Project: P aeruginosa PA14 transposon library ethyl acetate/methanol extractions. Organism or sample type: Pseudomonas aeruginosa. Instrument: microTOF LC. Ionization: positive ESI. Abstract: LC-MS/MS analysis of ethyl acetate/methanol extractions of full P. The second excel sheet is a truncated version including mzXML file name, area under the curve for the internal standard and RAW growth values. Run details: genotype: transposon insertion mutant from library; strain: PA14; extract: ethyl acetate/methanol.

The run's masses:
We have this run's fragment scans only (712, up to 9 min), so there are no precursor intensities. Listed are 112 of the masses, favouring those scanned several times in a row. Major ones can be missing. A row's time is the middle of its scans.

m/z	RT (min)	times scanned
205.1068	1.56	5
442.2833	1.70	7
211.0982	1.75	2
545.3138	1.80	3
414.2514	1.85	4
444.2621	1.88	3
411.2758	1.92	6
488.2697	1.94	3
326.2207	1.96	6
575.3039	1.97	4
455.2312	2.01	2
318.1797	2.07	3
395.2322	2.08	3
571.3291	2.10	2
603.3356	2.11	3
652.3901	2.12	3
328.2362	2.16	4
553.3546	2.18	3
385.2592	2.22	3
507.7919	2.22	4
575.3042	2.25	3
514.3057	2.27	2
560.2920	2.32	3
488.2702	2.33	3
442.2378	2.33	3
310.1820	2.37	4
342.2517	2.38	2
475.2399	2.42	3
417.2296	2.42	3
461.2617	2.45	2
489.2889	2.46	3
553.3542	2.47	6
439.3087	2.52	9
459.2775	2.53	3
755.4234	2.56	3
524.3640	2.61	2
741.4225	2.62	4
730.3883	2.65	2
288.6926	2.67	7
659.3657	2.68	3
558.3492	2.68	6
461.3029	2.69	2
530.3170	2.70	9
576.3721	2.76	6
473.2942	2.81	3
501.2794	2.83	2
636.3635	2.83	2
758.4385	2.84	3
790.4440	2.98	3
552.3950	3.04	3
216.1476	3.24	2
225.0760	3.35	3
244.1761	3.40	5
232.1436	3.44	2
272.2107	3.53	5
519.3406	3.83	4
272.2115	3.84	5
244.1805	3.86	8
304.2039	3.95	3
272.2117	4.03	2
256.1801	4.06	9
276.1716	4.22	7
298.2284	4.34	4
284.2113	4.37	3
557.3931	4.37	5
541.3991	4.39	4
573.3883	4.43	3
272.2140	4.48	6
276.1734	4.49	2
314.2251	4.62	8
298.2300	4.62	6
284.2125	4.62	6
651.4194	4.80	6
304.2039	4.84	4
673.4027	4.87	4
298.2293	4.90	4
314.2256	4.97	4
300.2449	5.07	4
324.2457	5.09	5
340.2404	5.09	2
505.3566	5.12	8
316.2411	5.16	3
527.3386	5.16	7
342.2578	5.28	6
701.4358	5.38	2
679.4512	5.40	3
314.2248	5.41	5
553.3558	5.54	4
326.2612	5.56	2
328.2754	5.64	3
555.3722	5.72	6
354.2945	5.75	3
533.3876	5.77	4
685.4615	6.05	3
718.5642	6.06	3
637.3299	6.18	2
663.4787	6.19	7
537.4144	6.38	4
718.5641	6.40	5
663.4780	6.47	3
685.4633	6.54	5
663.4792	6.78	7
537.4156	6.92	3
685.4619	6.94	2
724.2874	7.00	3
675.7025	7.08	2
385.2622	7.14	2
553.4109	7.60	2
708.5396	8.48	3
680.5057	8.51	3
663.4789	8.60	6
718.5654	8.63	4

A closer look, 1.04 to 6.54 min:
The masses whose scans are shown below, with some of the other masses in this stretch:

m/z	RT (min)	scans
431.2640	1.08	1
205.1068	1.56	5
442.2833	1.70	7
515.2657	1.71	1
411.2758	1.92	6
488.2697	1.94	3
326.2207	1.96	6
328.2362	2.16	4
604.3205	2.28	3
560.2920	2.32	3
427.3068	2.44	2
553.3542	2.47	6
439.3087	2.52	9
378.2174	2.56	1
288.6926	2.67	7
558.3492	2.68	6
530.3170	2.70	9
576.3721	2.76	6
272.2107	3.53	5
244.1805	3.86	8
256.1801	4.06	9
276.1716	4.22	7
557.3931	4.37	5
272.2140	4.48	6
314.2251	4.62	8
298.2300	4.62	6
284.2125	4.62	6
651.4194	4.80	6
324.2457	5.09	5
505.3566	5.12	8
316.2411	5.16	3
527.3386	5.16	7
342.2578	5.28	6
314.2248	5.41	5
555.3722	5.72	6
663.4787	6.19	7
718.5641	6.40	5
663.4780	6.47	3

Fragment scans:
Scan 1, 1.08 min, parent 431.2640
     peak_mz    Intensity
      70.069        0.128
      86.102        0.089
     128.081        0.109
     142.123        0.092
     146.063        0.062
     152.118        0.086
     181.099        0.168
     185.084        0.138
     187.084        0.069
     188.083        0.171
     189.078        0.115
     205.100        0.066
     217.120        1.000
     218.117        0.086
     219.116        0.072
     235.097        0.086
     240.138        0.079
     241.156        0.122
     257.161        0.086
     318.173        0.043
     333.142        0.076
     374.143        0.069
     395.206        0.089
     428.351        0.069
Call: Tentative composition C23H35N4O4+. This spectrum alone may not be enough to confirm it.
Peak formulas, by exact mass: 128.081 = C5H10N3O+; 142.123 = C8H16NO+; 152.118 = C8H14N3+; 181.099 = C9H13N2O2+; 205.100 = C16H13+; 218.117 = C13H16NO2+; 219.116 = C17H15+; 240.138 = C16H18NO+; 257.161 = C11H21N4O3+
Structure candidates for C23H34N4O4 [M+H]+, most likely first: CCC(C)C(NC(=O)C(N)Cc1c[nH]c2ccccc12)C(=O)NC(CC(C)C)C(=O)O: 7%; CCC(C)C(NC(=O)C(CC(C)C)NC(=O)C(N)Cc1c[nH]c2ccccc12)C(=O)O: 6%; CCC(C)C(NC(=O)C(NC(=O)C(N)Cc1c[nH]c2ccccc12)C(C)CC)C(=O)O: 5%; CC(C)CC(NC(=O)C(CC(C)C)NC(=O)C(N)Cc1c[nH]c2ccccc12)C(=O)O: 5%; other: 77%

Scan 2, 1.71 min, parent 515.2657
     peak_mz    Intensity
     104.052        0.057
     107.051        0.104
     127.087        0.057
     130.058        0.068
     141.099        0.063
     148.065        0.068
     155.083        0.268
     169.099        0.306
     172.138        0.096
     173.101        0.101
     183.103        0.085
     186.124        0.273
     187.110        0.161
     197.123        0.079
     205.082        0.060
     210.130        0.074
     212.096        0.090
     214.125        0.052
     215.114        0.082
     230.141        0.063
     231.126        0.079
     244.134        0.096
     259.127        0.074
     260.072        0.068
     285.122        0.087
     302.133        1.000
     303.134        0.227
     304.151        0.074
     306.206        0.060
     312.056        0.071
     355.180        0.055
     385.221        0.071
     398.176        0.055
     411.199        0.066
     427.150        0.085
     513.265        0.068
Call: Tentative composition C27H39N4O4S+. This scan alone may not settle the call.
Peak formulas, by exact mass: 104.052 = C4H10NS+; 127.087 = C6H11N2O+; 155.083 = C7H11N2O2+; 169.099 = C8H13N2O2+; 173.101 = C9H17OS+; 186.124 = C8H16N3O2+; 197.123 = C5H17N4O4+; 205.082 = C11H13N2S+; 210.130 = C12H20NS+; 212.096 = C7H18NO4S+; 215.114 = C8H15N4O3+; 259.127 = C15H19N2S+; 285.122 = C16H17N2O3+; 302.133 = C16H20N3OS+; 398.176 = C23H28NO3S+
Structure candidates for C27H38N4O4S [M+H]+, most likely first: Cc1ncsc1-c1ccc(CNC(=O)C2CCCN2C(=O)C(NC(=O)OC(C)(C)C)C(C)(C)C)cc1: 20%; other: 80%

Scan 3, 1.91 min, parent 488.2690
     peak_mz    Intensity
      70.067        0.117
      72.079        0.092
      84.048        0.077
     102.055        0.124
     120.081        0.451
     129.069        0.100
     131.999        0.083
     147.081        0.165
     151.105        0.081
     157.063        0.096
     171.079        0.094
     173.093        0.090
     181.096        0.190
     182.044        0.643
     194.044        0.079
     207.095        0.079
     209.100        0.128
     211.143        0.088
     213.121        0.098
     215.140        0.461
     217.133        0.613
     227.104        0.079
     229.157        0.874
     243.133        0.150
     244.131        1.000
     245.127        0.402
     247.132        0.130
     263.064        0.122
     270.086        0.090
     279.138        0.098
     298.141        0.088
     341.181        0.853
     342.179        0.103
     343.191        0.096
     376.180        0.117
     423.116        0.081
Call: Tentative composition C21H38N5O8+. This spectrum alone may not be enough to confirm it.
Peak formulas, by exact mass: 70.067 = C4H8N+; 72.079 = C4H10N+; 102.055 = C4H8NO2+; 120.081 = C8H10N+; 129.069 = C10H9+; 147.081 = C10H11O+; 173.093 = C7H13N2O3+; 181.096 = C9H13N2O2+; 211.143 = C11H19N2O2+; 213.121 = C5H17N4O5+; 215.140 = C10H19N2O3+; 217.133 = C13H17N2O+; 229.157 = C16H21O+; 243.133 = C11H19N2O4+; 270.086 = C9H12N5O5+; 341.181 = C15H25N4O5+; 376.180 = C14H26N5O7+

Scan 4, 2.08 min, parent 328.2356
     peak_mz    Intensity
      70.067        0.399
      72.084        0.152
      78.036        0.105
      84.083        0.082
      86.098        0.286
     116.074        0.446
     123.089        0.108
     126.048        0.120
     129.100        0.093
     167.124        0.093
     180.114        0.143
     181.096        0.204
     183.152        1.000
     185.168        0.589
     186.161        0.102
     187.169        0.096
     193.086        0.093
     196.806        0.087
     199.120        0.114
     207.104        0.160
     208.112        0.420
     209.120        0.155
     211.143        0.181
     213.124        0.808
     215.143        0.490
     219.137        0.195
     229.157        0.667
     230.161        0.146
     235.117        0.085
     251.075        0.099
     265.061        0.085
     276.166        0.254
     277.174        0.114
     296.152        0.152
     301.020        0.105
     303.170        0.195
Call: Tentative composition C14H34NO7+. This spectrum alone may not be enough to confirm it. Some main peaks are unassigned, so the spectrum may be mixed.

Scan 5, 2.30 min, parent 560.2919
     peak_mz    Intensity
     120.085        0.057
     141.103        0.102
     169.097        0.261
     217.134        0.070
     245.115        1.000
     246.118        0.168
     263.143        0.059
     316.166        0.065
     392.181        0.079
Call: Likely formula C24H41N5O10 ([M+H]+, ion C24H42N5O10+). Likely class: Polypeptides. This scan alone may not settle the call.
Peak formulas, by exact mass: 141.103 = C7H13N2O+; 169.097 = C8H13N2O2+; 217.134 = C13H17N2O+; 263.143 = C19H19O+; 392.181 = C14H26N5O8+
Structure candidates for C24H41N5O10 [M+H]+, most likely first: CCC(C)C(NC(=O)C(CCC(=O)O)NC(=O)C(N)C(C)O)C(=O)N1CCCC1C(=O)NC(C(=O)O)C(C)O (in silico): 10%; CC(C)CC(NC(=O)C(CCC(=O)O)NC(=O)C(N)C(C)O)C(=O)N1CCCC1C(=O)NC(C(=O)O)C(C)O (in silico): 6%; other: 84%

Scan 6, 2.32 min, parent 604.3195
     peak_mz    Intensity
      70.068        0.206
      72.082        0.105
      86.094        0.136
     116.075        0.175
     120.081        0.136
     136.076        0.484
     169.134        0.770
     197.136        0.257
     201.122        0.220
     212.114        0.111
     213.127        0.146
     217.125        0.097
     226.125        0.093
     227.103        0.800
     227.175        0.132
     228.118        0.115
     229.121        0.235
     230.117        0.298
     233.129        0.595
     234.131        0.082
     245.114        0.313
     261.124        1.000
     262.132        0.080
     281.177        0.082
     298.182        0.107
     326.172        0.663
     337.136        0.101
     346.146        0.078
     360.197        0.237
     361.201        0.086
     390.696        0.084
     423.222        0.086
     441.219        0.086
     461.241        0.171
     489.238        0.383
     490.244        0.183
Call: Tentatively CC(C)C(N)C(=O)N1CCCC1C(=O)NC(Cc1ccc(O)cc1)C(=O)N1CCCC1C(=O)NC(CCC(N)=O)C(=O)O or a related isomer (C29H42N6O8, [M+H]+). The selected precursor is its M+1 isotope peak.

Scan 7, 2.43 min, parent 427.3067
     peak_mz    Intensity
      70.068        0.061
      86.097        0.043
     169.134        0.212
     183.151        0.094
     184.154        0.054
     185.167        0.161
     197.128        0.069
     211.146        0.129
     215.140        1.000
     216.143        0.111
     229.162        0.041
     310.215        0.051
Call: Tentative composition C24H43O6+. This spectrum alone may not be enough to confirm it.
Peak formulas, by exact mass: 211.146 = C16H19+; 215.140 = C15H19O+

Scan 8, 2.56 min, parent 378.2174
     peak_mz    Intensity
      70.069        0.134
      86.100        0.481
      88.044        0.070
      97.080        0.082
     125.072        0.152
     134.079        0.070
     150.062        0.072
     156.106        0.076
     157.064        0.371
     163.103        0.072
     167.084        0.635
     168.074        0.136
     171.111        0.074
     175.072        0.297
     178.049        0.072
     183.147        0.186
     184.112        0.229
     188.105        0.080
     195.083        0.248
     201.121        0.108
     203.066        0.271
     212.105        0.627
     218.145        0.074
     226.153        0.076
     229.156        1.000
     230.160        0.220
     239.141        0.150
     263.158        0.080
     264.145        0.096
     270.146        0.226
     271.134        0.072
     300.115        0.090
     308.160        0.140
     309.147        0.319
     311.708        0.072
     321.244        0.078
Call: Tentative composition C23H28N3O2+.
Peak formulas, by exact mass: 125.072 = C6H9N2O+; 157.064 = C11H9O+; 167.084 = C13H11+; 171.111 = C8H15N2O2+; 184.112 = C13H14N+; 188.105 = C12H14NO+; 212.105 = C14H14NO+; 226.153 = C11H20N3O2+; 239.141 = C17H19O+; 270.146 = C17H20NO2+

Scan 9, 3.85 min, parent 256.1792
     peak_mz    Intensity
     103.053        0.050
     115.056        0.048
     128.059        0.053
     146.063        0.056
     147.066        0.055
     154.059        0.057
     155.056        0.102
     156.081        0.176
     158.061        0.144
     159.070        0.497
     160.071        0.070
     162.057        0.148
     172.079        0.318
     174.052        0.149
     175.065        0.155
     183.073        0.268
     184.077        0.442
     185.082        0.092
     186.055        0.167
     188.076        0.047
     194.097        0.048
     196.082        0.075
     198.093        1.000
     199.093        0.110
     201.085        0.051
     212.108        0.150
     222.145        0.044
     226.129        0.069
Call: Reads as calcium adduct ion (CaC12H28N2O+). This scan alone may not settle the call.

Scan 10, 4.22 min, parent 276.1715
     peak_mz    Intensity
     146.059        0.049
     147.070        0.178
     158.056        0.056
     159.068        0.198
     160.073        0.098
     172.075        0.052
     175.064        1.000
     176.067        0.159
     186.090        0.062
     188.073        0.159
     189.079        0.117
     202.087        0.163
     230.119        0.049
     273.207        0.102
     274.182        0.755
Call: Tentative composition C15H22N3O2+. This spectrum alone may not be enough to confirm it.
Peak formulas, by exact mass: 146.059 = C9H8NO+; 172.075 = C11H10NO+; 186.090 = C12H12NO+; 202.087 = C12H12NO2+; 230.119 = C14H16NO2+
Structure candidates for C15H21N3O2 [M+H]+, most likely first: 3-(4-aminobutyl)-6-benzylpiperazine-2,5-dione, NCCCCC1NC(=O)C(Cc2ccccc2)NC1=O: 12%; other: 88%

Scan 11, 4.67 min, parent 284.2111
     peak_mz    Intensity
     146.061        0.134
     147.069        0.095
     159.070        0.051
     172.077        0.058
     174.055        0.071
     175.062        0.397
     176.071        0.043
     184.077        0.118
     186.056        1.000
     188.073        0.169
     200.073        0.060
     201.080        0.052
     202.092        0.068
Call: Reads as calcium adduct ion (CaC14H32N2O+). This scan alone may not settle the call.

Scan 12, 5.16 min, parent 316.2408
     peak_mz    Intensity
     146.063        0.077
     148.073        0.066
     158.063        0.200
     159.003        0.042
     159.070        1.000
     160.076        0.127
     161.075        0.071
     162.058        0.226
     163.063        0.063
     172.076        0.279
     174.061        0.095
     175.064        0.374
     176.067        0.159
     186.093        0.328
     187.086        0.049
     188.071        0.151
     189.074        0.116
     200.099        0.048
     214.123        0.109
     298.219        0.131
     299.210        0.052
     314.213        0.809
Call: Reads as calcium adduct ion (CaC15H36N2O2+). This scan alone may not settle the call.

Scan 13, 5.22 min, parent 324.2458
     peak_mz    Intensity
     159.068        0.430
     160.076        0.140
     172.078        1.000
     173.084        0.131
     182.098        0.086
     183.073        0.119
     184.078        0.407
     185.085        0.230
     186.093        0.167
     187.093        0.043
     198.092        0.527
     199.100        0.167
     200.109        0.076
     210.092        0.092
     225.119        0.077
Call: Reads as calcium adduct ion (CaC17H36N2O+).

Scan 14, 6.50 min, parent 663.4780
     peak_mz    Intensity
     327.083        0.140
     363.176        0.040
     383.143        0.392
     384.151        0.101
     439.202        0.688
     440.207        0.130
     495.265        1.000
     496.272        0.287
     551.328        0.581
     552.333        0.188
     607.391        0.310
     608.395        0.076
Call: Tentative composition C37H68NaO8+. This spectrum alone may not be enough to confirm it. Some main peaks are unassigned, so the spectrum may be mixed.

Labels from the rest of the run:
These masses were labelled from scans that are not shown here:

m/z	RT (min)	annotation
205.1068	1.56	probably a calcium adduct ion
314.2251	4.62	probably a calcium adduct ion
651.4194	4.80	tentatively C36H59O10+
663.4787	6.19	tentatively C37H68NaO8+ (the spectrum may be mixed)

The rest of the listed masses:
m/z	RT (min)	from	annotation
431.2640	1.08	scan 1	tentatively C23H35N4O4+
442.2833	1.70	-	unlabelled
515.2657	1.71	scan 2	tentatively C27H39N4O4S+
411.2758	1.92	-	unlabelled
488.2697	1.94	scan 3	tentatively C21H38N5O8+
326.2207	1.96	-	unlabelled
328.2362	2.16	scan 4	tentatively C14H34NO7+ (the spectrum may be mixed)
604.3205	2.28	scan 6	perhaps an isotope peak of C29H43N6O8+
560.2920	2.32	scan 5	probably C24H41N5O10 [M+H]+
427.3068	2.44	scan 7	tentatively C24H43O6+
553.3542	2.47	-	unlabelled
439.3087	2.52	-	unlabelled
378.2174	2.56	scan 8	tentatively C23H28N3O2+
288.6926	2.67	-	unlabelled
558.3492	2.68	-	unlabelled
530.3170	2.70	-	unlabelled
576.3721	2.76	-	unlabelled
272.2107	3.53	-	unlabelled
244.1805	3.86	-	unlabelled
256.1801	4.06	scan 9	probably a calcium adduct ion
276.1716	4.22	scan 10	tentatively C15H22N3O2+
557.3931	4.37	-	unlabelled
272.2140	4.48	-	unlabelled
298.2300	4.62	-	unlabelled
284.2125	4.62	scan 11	probably a calcium adduct ion
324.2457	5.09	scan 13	probably a calcium adduct ion
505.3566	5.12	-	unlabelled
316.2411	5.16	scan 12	probably a calcium adduct ion
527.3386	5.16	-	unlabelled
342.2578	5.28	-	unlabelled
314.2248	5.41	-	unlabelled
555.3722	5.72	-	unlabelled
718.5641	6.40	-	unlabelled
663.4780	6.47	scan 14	tentatively C37H68NaO8+ (the spectrum may be mixed)